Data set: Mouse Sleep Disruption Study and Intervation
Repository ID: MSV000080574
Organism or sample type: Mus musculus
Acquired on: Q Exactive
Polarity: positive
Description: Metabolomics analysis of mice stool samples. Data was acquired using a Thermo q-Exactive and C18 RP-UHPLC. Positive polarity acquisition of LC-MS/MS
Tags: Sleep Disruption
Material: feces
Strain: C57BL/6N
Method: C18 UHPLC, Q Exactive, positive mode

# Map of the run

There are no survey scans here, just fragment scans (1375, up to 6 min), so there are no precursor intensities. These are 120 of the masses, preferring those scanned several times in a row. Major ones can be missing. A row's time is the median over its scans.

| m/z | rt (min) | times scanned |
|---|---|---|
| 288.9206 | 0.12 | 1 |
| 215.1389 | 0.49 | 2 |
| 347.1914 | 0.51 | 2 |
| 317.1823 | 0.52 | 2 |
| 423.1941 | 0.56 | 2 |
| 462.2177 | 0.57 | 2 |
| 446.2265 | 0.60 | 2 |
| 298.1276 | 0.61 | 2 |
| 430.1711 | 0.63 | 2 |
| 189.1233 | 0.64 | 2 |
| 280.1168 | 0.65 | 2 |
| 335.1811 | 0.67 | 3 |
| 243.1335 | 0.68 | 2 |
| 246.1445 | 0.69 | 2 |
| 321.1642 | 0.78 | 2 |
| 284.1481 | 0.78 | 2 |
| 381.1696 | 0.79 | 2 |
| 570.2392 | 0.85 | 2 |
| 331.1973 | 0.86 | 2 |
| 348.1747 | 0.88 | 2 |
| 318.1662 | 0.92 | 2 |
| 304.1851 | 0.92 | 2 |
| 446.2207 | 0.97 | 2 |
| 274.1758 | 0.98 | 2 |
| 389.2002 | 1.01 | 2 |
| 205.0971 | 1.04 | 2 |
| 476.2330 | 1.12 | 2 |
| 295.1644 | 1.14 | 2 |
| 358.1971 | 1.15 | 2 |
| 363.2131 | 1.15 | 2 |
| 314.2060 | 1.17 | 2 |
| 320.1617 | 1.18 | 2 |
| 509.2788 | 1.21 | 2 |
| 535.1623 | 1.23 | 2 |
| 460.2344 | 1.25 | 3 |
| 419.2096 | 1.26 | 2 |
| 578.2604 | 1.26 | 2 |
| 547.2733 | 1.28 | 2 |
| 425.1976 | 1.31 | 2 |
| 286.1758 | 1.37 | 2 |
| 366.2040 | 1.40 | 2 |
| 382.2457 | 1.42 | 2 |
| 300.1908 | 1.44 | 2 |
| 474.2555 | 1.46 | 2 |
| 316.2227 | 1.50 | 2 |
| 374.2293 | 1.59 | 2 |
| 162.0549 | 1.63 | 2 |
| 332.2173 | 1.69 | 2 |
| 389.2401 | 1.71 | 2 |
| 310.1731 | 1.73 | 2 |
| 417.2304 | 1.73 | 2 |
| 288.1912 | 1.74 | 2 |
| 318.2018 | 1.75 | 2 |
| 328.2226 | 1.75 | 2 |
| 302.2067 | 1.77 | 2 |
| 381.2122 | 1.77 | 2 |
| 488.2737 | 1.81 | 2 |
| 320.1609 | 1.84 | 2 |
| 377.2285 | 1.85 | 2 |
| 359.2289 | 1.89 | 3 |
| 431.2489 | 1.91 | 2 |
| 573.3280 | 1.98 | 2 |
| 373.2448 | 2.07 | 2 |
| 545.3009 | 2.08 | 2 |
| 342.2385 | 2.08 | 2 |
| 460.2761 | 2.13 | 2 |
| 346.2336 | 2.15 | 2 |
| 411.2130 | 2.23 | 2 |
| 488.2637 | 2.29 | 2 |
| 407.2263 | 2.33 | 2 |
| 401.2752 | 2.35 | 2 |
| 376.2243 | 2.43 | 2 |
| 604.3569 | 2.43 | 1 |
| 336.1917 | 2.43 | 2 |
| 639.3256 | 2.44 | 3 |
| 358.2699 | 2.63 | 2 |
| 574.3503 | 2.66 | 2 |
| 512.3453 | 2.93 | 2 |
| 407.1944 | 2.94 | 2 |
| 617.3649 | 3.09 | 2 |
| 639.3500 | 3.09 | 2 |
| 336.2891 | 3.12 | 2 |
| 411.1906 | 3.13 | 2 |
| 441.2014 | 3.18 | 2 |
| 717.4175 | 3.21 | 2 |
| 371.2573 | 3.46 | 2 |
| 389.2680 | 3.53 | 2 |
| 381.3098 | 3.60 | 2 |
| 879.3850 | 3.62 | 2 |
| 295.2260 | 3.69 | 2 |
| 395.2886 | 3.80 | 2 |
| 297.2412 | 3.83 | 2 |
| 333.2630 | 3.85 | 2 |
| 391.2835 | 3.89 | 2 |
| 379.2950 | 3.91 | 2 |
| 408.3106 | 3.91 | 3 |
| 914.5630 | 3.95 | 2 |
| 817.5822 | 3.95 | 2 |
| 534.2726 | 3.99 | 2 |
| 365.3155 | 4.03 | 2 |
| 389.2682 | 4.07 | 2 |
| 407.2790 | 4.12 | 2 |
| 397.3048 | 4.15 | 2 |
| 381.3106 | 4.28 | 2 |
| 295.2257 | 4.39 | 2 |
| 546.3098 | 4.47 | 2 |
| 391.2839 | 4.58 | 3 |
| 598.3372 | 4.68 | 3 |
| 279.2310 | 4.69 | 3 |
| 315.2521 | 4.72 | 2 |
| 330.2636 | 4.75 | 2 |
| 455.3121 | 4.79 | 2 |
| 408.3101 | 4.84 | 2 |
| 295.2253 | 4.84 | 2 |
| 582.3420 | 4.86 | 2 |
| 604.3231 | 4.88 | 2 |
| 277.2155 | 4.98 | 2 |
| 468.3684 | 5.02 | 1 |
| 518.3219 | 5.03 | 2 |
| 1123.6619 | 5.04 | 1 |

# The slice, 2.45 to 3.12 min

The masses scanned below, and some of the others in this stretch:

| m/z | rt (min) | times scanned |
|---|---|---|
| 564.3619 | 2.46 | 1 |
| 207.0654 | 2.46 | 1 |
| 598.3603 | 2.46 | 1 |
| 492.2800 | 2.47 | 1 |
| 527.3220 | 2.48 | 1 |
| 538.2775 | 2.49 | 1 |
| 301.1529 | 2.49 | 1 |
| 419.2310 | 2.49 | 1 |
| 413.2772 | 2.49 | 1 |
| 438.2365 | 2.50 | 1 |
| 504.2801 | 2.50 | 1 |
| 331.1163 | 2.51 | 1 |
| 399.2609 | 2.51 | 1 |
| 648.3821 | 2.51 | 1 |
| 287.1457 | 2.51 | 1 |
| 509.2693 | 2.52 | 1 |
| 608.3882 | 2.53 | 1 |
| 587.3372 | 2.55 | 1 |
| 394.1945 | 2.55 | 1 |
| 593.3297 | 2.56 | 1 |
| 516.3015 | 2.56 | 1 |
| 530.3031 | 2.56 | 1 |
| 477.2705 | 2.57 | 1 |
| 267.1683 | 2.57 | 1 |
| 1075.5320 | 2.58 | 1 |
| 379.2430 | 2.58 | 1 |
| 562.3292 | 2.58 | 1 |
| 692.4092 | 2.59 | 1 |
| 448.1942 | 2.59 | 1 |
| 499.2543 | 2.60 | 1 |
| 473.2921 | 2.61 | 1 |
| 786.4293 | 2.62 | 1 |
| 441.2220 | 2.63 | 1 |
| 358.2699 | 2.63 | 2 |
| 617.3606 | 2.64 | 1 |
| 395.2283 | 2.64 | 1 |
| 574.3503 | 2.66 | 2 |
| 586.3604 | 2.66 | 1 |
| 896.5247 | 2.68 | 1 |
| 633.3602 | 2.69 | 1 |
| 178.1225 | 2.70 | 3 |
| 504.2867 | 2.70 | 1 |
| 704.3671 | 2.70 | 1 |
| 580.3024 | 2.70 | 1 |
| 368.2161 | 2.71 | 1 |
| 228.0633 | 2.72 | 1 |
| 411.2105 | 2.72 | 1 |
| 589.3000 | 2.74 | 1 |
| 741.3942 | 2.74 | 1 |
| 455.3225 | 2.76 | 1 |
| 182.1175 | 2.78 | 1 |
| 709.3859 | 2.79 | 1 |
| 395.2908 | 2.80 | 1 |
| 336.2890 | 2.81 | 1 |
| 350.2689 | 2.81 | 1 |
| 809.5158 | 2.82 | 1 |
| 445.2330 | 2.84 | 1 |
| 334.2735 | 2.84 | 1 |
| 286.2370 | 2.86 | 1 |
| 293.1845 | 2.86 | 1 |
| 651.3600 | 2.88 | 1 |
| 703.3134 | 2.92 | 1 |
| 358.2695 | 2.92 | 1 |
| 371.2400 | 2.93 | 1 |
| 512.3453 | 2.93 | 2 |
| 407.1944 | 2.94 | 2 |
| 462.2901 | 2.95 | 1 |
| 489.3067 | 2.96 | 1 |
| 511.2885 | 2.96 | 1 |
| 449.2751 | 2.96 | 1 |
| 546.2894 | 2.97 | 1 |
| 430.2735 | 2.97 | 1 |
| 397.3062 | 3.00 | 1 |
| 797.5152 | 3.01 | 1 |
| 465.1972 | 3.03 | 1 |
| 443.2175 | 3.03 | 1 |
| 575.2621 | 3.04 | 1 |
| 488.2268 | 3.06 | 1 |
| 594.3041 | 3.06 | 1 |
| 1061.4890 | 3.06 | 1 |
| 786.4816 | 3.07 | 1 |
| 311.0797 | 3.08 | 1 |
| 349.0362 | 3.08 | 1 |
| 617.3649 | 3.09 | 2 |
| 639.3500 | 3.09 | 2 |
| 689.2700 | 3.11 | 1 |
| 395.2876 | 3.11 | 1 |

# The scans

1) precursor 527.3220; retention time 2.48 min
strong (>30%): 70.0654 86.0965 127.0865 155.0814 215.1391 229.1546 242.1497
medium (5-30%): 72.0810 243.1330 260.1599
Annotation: C24H43N6O7+; most likely C24H42N6O7 as [M+H]+. No structure assigned. Confidence 0.86. Likely class: Polypeptides.
Peaks:
  70.0654 C4H8N+
  72.0810 C4H10N+
  86.0965 C5H12N+
  127.0865 C6H11N2O+
  155.0814 C7H11N2O2+
  215.1391 C10H19N2O3+
  229.1546 C11H21N2O3+
  242.1497 C11H20N3O3+
  243.1330 C11H19N2O4+
  260.1599 C11H22N3O4+

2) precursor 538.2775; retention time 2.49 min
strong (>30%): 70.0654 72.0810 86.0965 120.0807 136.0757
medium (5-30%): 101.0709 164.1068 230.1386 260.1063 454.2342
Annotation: By mass alone: 136.0757 C8H10NO+, 101.0709 C4H9N2O+, 86.0965 C5H12N+, 72.0810 C4H10N+, 70.0654 C4H8N+. Possible markers: 136.0757 (tyrosine immonium), 86.0965 (leucine or isoleucine immonium), 70.0654 (proline immonium). No confident formula. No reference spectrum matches.

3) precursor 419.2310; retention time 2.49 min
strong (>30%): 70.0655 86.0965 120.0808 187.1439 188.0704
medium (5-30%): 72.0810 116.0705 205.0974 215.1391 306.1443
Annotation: C21H31N4O5+; most likely C21H30N4O5 as [M+H]+. No structure assigned. Confidence 0.86.
Peaks:
  70.0655 C4H8N+
  72.0810 C4H10N+
  86.0965 C5H12N+
  116.0705 C5H10NO2+
  187.1439 C9H19N2O2+
  188.0704 C11H10NO2+
  205.0974 C11H13N2O2+
  215.1391 C10H19N2O3+
  306.1443 C15H20N3O4+
Ranked candidates for C21H30N4O5 [M+H]+:
  CCC(C)C(N)C(=O)NC(C(=O)NC(Cc1c[nH]c2ccccc12)C(=O)O)C(C)O, p=0.19
  not listed, p=0.81

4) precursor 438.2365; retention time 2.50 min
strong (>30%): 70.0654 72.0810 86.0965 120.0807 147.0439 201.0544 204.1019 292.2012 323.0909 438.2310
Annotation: Tentatively Dicoumaroyl Spermidine, O=C(C=Cc1ccc(O)cc1)NCCCCNCCCNC(=O)C=Cc1ccc(O)cc1 (C25H31N3O4, [M+H]+). Confidence 0.63.
Peaks:
  70.0654 C4H8N+
  72.0810 C4H10N+
  86.0965 C5H12N+
  147.0439 C9H7O2+
  201.0544 C12H9O3+
  204.1019 C12H14NO2+
  292.2012 C16H26N3O2+
Ranked candidates for C25H31N3O4 [M+H]+:
  Dicoumaroyl Spermidine, O=C(C=Cc1ccc(O)cc1)NCCCCNCCCNC(=O)C=Cc1ccc(O)cc1, p=0.63
  O=C1CC(c2ccc(O)cc2)NCCCN(C(=O)C=Cc2ccc(O)cc2)CCCCN1, p=0.05
  NCCCNCCCCN(C(=O)C=Cc1ccc(O)cc1)C(=O)C=Cc1ccc(O)cc1, p=0.03
  not listed, p=0.29

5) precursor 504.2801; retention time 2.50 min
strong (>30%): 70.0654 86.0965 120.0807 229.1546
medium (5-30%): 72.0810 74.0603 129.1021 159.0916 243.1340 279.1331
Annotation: Ion formula probably C25H38N5O6+. Confidence 0.69.
Peaks:
  70.0654 C4H8N+
  72.0810 C4H10N+
  74.0603 C3H8NO+
  86.0965 C5H12N+
  129.1021 C6H13N2O+
  159.0916 C10H11N2+
  229.1546 C11H21N2O3+
  243.1340 C11H19N2O4+
  279.1331 C14H19N2O4+

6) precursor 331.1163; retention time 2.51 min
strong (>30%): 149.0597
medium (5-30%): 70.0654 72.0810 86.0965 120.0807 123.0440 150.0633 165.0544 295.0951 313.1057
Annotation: By mass alone: 86.0965 C5H12N+, 72.0810 C4H10N+, 70.0654 C4H8N+. Possible markers: 86.0965 (leucine or isoleucine immonium). No confident formula. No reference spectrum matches.

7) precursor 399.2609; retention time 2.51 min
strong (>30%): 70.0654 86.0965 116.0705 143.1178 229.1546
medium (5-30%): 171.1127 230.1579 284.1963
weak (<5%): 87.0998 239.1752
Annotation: [M+H]+ of C19H34N4O5; a weak lead is Ile-Gly-Leu-Pro, CCC(C)C(N)C(=O)NCC(=O)NC(CC(C)C)C(=O)N1CCCC1C(=O)O or something close to it. Confidence 0.52.
Peaks:
  70.0654 C4H8N+
  86.0965 C5H12N+
  116.0705 C5H10NO2+
  143.1178 C7H15N2O+
  171.1127 C8H15N2O2+
  229.1546 C11H21N2O3+
  239.1752 C13H23N2O2+
  284.1963 C14H26N3O3+

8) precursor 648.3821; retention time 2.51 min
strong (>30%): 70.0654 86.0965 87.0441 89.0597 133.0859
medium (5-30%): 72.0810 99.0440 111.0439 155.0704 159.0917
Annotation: Ion formula probably C28H58NO15+. Confidence 0.88.
Peaks:
  87.0441 C4H7O2+
  89.0597 C4H9O2+
  99.0440 C5H7O2+
  111.0439 C6H7O2+
  133.0859 C6H13O3+
  155.0704 C8H11O3+

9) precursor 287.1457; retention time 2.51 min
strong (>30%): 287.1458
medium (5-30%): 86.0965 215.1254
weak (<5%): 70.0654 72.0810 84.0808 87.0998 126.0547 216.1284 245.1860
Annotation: By mass alone: 86.0965 C5H12N+, 84.0808 C5H10N+, 72.0810 C4H10N+, 70.0654 C4H8N+. Possible markers: 86.0965 (leucine or isoleucine immonium). No confident formula. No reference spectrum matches.

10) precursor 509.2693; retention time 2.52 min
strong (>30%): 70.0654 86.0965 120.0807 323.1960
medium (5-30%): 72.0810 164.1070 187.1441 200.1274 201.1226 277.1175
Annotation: By mass alone: 164.1070 C10H14NO+, 86.0965 C5H12N+, 72.0810 C4H10N+, 70.0654 C4H8N+. Possible markers: 86.0965 (leucine or isoleucine immonium), 70.0654 (proline immonium). No confident formula. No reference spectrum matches.

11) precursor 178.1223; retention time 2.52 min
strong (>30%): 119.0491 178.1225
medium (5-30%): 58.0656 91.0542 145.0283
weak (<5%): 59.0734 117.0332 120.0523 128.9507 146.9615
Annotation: Ion formula C11H16NO+; adduct and structure open. Confidence 1.00.
Peaks:
  58.0656 C3H8N+
  91.0542 C7H7+ loss of C4H9NO
  119.0491 C8H7O+ loss of C3H9N
  178.1225 C11H16NO+ precursor
Ranked candidates for C11H16NO [M]+:
  (3-formylphenyl)methyl-trimethylazanium, C[N+](C)(C)Cc1cccc(C=O)c1, p=0.34
  (2-formylphenyl)methyl-trimethylazanium, C[N+](C)(C)Cc1ccccc1C=O, p=0.27
  trimethyl(phenacyl)azanium, C[N+](C)(C)CC(=O)c1ccccc1, p=0.16
  (4-formylphenyl)methyl-trimethylazanium, C[N+](C)(C)Cc1ccc(C=O)cc1, p=0.04
  not listed, p=0.19

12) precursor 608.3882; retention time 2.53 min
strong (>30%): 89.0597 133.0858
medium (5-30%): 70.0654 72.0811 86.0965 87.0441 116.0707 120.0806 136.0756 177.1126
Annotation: Ion formula probably C26H58NO14+. Confidence 0.78.
Peaks:
  87.0441 C4H7O2+
  89.0597 C4H9O2+
  133.0858 C6H13O3+
  177.1126 C8H17O4+

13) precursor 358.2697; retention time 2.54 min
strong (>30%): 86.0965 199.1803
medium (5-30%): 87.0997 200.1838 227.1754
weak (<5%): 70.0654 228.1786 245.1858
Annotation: C18H36N3O4+; most likely C18H35N3O4 as [M+H]+. No structure assigned. Confidence 0.99.
Peaks:
  70.0654 C4H8N+
  86.0965 C5H12N+
  199.1803 C11H23N2O+
  227.1754 C12H23N2O2+
  245.1858 C12H25N2O3+
Ranked candidates for C18H35N3O4 [M+H]+:
  Leu-leu-leu, CC(C)CC(N)C(=O)NC(CC(C)C)C(=O)NC(CC(C)C)C(=O)O, p=0.15
  Ile-Ile-Ile, CCC(C)C(N)C(=O)NC(C(=O)NC(C(=O)O)C(C)CC)C(C)CC, p=0.04
  not listed, p=0.81

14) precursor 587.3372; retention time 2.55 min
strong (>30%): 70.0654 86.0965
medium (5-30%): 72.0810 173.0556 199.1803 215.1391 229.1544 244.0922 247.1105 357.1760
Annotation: C26H47N6O9+; most likely C26H46N6O9 as [M+H]+. No structure assigned. Confidence 0.71.
Peaks:
  70.0654 C4H8N+
  72.0810 C4H10N+
  86.0965 C5H12N+
  173.0556 C6H9N2O4+
  199.1803 C11H23N2O+
  215.1391 C10H19N2O3+
  229.1544 C11H21N2O3+
  244.0922 C9H14N3O5+
  357.1760 C15H25N4O6+

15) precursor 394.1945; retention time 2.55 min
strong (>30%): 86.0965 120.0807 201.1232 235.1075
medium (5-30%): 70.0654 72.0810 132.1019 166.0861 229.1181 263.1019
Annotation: C19H28N3O6+; most likely C19H27N3O6 as [M+H]+. No structure assigned. Confidence 1.00.
Peaks:
  70.0654 C4H8N+
  72.0810 C4H10N+
  86.0965 C5H12N+
  132.1019 C6H14NO2+
  166.0861 C9H12NO2+
  201.1232 C9H17N2O3+
  229.1181 C10H17N2O4+
  235.1075 C12H15N2O3+
  263.1019 C13H15N2O4+
Ranked candidates for C19H27N3O6 [M+H]+:
  Asp-Phe-Ile, CCC(C)C(NC(=O)C(Cc1ccccc1)NC(=O)C(N)CC(=O)O)C(=O)O, p=0.17
  Asp-Ile-Phe, CCC(C)C(NC(=O)C(N)CC(=O)O)C(=O)NC(Cc1ccccc1)C(=O)O, p=0.04
  not listed, p=0.79

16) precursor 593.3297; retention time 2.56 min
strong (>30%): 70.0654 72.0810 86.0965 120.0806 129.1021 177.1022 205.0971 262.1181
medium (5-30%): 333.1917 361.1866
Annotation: By mass alone: 86.0965 C5H12N+, 72.0810 C4H10N+, 70.0654 C4H8N+. Possible markers: 86.0965 (leucine or isoleucine immonium), 70.0654 (proline immonium). No confident formula. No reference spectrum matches.

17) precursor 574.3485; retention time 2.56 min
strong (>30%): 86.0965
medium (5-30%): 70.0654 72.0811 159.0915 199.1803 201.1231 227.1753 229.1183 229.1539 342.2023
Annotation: By mass alone: 159.0915 C10H11N2+, 86.0965 C5H12N+, 72.0811 C4H10N+, 70.0654 C4H8N+. Possible markers: 86.0965 (leucine or isoleucine immonium), 70.0654 (proline immonium). Ranked ion formulas (unconfirmed): C31H48N3O7+ 0.16. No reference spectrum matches.

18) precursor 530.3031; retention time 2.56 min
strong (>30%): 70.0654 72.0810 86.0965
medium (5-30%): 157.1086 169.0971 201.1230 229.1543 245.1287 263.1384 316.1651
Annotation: By mass alone: 86.0965 C5H12N+, 72.0810 C4H10N+, 70.0654 C4H8N+. Possible markers: 86.0965 (leucine or isoleucine immonium), 70.0654 (proline immonium). No confident formula. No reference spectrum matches.

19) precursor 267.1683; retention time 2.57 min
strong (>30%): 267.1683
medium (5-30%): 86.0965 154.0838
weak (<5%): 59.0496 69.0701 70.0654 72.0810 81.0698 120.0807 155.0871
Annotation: [M+Na]+ of C12H24N2O3; a weak lead is Leucylleucine, CC(C)CC(N)C(=O)NC(CC(C)C)C(=O)O or something close to it. This ion alone may not settle the call. Confidence 0.56.
Peaks:
  59.0496 C3H7O+
  69.0701 C5H9+
  70.0654 C4H8N+
  72.0810 C4H10N+
  81.0698 C6H9+
  86.0965 C5H12N+
  154.0838 C6H13NNaO2+
  267.1683 C12H24N2NaO3+ precursor

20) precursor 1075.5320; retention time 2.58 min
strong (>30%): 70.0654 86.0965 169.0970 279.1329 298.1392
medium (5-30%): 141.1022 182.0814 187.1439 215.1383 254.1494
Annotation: Ion formula probably C49H75N10O17+. Confidence 0.73.
Peaks:
  70.0654 C4H8N+
  86.0965 C5H12N+
  141.1022 C7H13N2O+
  169.0970 C8H13N2O2+
  182.0814 C9H12NO3+
  187.1439 C9H19N2O2+
  215.1383 C10H19N2O3+
  254.1494 C12H20N3O3+
  279.1329 C14H19N2O4+

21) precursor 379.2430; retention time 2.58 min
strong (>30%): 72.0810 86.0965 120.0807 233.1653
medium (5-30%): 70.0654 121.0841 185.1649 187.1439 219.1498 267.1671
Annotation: Ion formula probably C20H32N3O4+. What was isolated is the M+1 isotope of that ion. Confidence 0.60.

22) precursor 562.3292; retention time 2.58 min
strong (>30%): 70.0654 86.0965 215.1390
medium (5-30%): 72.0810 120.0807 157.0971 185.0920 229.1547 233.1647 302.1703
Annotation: By mass alone: 157.0971 C7H13N2O2+, 86.0965 C5H12N+, 72.0810 C4H10N+, 70.0654 C4H8N+. Possible markers: 86.0965 (leucine or isoleucine immonium), 70.0654 (proline immonium). Ranked ion formulas (unconfirmed): C30H48N3O5S+ 0.11. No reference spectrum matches.

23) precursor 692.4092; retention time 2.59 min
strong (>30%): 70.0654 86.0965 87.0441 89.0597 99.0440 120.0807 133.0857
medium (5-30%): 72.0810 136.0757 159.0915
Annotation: Ion formula probably C30H62NO16+. A better scan would help confirm this. Confidence 0.84.
Peaks:
  87.0441 C4H7O2+
  89.0597 C4H9O2+
  99.0440 C5H7O2+
  133.0857 C6H13O3+

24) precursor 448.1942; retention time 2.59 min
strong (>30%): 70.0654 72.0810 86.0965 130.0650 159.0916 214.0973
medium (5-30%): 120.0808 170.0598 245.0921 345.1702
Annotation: By mass alone: 159.0916 C10H11N2+, 130.0650 C9H8N+, 86.0965 C5H12N+, 72.0810 C4H10N+, 70.0654 C4H8N+. Possible markers: 159.0916 (tryptophan immonium), 130.0650 (indole methylene), 86.0965 (leucine or isoleucine immonium). No confident formula. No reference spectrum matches.

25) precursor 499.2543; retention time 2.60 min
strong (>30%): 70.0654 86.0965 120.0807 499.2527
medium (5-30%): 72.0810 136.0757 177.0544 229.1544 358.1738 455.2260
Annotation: C24H36N4NaO6+; most likely C24H36N4O6 as [M+Na]+. No structure assigned. A better scan would help confirm this. Confidence 0.81.
Peaks:
  70.0654 C4H8N+
  72.0810 C4H10N+
  86.0965 C5H12N+
  136.0757 C8H10NO+
  177.0544 C10H9O3+
  229.1544 C11H21N2O3+
  358.1738 C17H25N3NaO4+
  499.2527 C24H36N4NaO6+ precursor
Ranked candidates for C24H36N4O6 [M+Na]+:
  CCC(C)C(N)C(=O)NC(C(=O)NC(Cc1ccccc1)C(=O)N1CCCC1C(=O)O)C(C)O (in silico), p=0.08
  CCC(C)C(NC(=O)C(N)C(C)O)C(=O)NC(Cc1ccccc1)C(=O)N1CCCC1C(=O)O (in silico), p=0.03
  not listed, p=0.89

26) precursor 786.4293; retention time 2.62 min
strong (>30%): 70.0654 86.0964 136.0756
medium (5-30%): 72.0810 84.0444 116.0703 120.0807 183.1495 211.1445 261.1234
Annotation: By mass alone: 116.0703 C5H10NO2+, 86.0964 C5H12N+, 84.0444 C4H6NO+, 72.0810 C4H10N+, 70.0654 C4H8N+. Possible markers: 86.0964 (leucine or isoleucine immonium), 70.0654 (proline immonium). No confident formula. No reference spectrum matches.

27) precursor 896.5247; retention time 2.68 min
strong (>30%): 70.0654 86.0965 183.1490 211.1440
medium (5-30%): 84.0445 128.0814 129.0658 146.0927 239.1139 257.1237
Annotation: By mass alone: 129.0658 C5H9N2O2+, 128.0814 C5H10N3O+, 86.0965 C5H12N+, 84.0445 C4H6NO+, 70.0654 C4H8N+. Possible markers: 86.0965 (leucine or isoleucine immonium), 84.0445 (glutamate or glutamine fragment), 70.0654 (proline immonium). No confident formula. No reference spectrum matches.

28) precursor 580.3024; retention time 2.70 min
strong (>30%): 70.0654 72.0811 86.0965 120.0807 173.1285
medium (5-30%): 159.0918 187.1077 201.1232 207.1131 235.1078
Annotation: By mass alone: 159.0918 C10H11N2+, 86.0965 C5H12N+, 72.0811 C4H10N+, 70.0654 C4H8N+. Possible markers: 159.0918 (tryptophan immonium), 86.0965 (leucine or isoleucine immonium), 70.0654 (proline immonium). No confident formula. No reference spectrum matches.

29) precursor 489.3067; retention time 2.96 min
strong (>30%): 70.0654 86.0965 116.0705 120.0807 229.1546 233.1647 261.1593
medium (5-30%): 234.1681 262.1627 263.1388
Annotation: C26H41N4O5+; most likely C26H40N4O5 as [M+H]+. No structure assigned. Confidence 0.98.
Peaks:
  70.0654 C4H8N+
  86.0965 C5H12N+
  116.0705 C5H10NO2+
  229.1546 C11H21N2O3+
  233.1647 C14H21N2O+
  261.1593 C15H21N2O2+
  263.1388 C14H19N2O3+
Ranked candidates for C26H40N4O5 [M+H]+:
  CCC(C)C(N)C(=O)NC(Cc1ccccc1)C(=O)NC(C(=O)N1CCCC1C(=O)O)C(C)CC (in silico), p=0.09
  CCC(C)C(N)C(=O)NC(Cc1ccccc1)C(=O)NC(CC(C)C)C(=O)N1CCCC1C(=O)O (in silico), p=0.03
  CCC(C)C(NC(=O)C(Cc1ccccc1)NC(=O)C(N)CC(C)C)C(=O)N1CCCC1C(=O)O (in silico), p=0.03
  not listed, p=0.85

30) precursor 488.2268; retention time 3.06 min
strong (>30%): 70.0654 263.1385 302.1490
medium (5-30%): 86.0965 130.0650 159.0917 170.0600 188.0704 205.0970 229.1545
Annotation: [M+H]+ of C27H29N5O4; probably NC(Cc1c[nH]c2ccccc12)C(=O)N1CCCC1C(=O)NC(Cc1c[nH]c2ccccc12)C(=O)O or a near isomer. Confidence 0.73.
Peaks:
  70.0654 C4H8N+
  86.0965 C5H12N+
  130.0650 C9H8N+
  159.0917 C10H11N2+
  170.0600 C11H8NO+
  188.0704 C11H10NO2+
  205.0970 C11H13N2O2+
  229.1545 C11H21N2O3+
  263.1385 C14H19N2O3+
  302.1490 C16H20N3O3+

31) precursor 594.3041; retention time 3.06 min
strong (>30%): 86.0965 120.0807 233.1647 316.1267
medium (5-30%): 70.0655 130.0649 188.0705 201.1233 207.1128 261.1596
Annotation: By mass alone: 130.0649 C9H8N+, 86.0965 C5H12N+, 70.0655 C4H8N+. Possible markers: 130.0649 (indole methylene), 86.0965 (leucine or isoleucine immonium), 70.0655 (proline immonium). No confident formula. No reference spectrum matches.

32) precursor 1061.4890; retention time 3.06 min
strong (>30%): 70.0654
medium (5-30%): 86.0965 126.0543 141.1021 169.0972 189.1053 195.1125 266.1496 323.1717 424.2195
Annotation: By mass alone: 86.0965 C5H12N+, 70.0654 C4H8N+. Possible markers: 86.0965 (leucine or isoleucine immonium), 70.0654 (proline immonium). No confident formula. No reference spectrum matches.

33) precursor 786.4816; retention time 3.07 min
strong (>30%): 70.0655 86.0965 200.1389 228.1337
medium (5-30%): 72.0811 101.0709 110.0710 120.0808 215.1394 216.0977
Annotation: By mass alone: 110.0710 C5H8N3+, 101.0709 C4H9N2O+, 86.0965 C5H12N+, 72.0811 C4H10N+, 70.0655 C4H8N+. Possible markers: 86.0965 (leucine or isoleucine immonium), 70.0655 (proline immonium). No confident formula. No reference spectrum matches.

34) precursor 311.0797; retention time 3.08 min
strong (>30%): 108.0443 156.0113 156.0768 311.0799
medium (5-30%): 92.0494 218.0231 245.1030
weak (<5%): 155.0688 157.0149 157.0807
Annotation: Neutral formula C12H14N4O4S ([M+H]+); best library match Sulfadimethoxine, SMILES COc1cc(NS(=O)(=O)c2ccc(N)cc2)nc(OC)n1. The spectrum does not separate it from Sulfadoxine (COc1ncnc(NS(=O)(=O)c2ccc(N)cc2)c1OC).
Peaks:
  92.0494 C6H6N+
  108.0443 C6H6NO+
  156.0113 C6H6NO2S+
  156.0768 C6H10N3O2+
  218.0231 C6H8N3O4S+ loss of C6H7N
  245.1030 C12H13N4O2+ loss of H2O2S
  311.0799 C12H15N4O4S+ precursor

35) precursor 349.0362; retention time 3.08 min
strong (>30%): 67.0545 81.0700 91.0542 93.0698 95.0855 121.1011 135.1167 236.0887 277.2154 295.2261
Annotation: Comes out with scan 34, and together they fit one molecule, C12H14N4O4S, as [M+H]+ there and [M+K]+ here. So this ion is probably C12H14KN4O4S+.
Peaks:
  67.0545 C5H7+
  81.0700 C6H9+
  91.0542 C7H7+
  93.0698 C7H9+
  95.0855 C7H11+
  121.1011 C9H13+

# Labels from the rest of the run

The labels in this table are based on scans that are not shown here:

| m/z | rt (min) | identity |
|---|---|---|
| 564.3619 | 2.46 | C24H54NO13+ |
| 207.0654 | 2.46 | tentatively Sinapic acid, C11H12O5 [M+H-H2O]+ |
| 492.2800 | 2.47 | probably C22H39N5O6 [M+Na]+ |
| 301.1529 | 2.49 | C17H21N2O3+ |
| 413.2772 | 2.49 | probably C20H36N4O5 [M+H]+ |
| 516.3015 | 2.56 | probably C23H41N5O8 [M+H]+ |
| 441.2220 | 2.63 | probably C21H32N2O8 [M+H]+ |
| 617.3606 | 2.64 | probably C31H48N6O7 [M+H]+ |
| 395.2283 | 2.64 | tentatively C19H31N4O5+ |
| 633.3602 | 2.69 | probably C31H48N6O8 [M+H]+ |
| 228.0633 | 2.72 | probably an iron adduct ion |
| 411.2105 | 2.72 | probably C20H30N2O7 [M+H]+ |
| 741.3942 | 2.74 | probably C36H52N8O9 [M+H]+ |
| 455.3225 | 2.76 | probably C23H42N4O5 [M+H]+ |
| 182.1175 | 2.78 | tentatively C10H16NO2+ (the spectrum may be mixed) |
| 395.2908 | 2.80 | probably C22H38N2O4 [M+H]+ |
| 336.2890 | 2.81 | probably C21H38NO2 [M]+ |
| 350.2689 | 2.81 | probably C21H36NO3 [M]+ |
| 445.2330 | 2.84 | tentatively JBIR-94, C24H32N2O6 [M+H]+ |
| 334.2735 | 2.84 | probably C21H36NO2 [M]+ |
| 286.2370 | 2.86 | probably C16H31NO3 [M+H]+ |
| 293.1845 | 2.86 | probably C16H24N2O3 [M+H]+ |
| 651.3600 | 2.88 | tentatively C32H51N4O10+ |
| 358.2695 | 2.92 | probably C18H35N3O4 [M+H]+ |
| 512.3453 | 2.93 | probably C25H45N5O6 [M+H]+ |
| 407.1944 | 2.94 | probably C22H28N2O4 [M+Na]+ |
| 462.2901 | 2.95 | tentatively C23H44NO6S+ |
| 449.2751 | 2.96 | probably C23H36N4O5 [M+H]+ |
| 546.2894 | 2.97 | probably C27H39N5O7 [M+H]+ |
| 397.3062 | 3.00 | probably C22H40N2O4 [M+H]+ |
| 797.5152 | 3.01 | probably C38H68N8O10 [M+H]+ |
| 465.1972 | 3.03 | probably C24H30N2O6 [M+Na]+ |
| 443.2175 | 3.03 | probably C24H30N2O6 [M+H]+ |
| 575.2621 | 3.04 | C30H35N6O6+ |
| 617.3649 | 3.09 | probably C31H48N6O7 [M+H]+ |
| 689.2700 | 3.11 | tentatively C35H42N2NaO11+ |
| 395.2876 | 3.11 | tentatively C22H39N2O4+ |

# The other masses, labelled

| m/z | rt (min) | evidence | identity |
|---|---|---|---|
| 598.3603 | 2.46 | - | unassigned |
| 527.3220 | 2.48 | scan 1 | probably C24H42N6O7 [M+H]+ |
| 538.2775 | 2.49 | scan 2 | unassigned |
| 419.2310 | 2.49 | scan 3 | probably C21H30N4O5 [M+H]+ |
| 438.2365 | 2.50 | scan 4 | tentatively Dicoumaroyl Spermidine, C25H31N3O4 [M+H]+ |
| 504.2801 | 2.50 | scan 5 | tentatively C25H38N5O6+ |
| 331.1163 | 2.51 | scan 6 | unassigned |
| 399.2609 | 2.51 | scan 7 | tentatively Ile-Gly-Leu-Pro or an isomer, C19H34N4O5 [M+H]+ |
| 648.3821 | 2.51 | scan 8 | tentatively C28H58NO15+ |
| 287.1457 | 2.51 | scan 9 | unassigned |
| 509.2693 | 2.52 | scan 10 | unassigned |
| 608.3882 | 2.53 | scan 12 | tentatively C26H58NO14+ |
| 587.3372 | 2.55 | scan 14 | probably C26H46N6O9 [M+H]+ |
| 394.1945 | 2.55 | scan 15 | probably C19H27N3O6 [M+H]+ |
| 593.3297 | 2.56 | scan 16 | unassigned |
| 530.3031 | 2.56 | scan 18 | unassigned |
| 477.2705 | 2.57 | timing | probably [M+H]+ of the molecule that gives 499.2543 (C24H36N4O6) |
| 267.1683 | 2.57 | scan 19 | tentatively Leucylleucine or an isomer, C12H24N2O3 [M+Na]+ |
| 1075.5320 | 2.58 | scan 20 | tentatively C49H75N10O17+ |
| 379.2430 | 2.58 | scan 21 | perhaps an isotope peak of C20H32N3O4+ |
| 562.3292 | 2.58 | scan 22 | unassigned |
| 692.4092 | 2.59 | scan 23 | tentatively C30H62NO16+ |
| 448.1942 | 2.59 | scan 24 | unassigned |
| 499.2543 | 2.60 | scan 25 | probably C24H36N4O6 [M+Na]+ |
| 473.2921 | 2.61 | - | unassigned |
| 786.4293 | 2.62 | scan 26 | unassigned |
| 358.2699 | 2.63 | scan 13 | probably C18H35N3O4 [M+H]+ |
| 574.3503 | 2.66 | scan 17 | unassigned |
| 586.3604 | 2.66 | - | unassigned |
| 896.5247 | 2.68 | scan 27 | unassigned |
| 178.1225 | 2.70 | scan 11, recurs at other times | C11H16NO+ (perhaps background, or a peak's tail) |
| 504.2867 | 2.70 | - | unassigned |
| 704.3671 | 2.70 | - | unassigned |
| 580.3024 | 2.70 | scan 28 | unassigned |
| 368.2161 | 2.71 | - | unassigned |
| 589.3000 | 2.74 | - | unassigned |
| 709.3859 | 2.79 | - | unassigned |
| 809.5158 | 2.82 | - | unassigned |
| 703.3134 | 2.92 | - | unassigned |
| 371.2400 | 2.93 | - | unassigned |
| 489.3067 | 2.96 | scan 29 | probably C26H40N4O5 [M+H]+ |
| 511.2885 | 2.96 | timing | probably [M+Na]+ of the molecule that gives 489.3067 (C26H40N4O5) |
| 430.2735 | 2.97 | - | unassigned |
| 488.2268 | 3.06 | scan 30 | likely NC(Cc1c[nH]c2ccccc12)C(=O)N1CCCC1C(=O)NC(Cc1c[nH]c2ccccc12)C(=O)O or an isomer, C27H29N5O4 [M+H]+ |
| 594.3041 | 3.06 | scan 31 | unassigned |
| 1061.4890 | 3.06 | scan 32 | unassigned |
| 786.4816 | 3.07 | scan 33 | unassigned |
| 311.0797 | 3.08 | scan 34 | putatively Sulfadimethoxine or an isomer, C12H14N4O4S [M+H]+, often an added standard |
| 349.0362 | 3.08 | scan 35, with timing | probably [M+K]+ of the molecule that gives 311.0797 (putatively Sulfadimethoxine or an isomer), often an added standard |
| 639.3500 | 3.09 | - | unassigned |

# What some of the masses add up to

- At 2.60 min, 2 masses probably come from one molecule, C24H36N4O6: 499.2543 [M+Na]+ and 477.2705 [M+H]+.
- At 2.96 min, 2 masses probably come from one molecule, C26H40N4O5: 489.3067 [M+H]+ and 511.2885 [M+Na]+.
- At 3.08 min, 2 masses probably come from one molecule, putatively Sulfadimethoxine or an isomer (C12H14N4O4S), often an added standard: 311.0797 [M+H]+ and 349.0362 [M+K]+.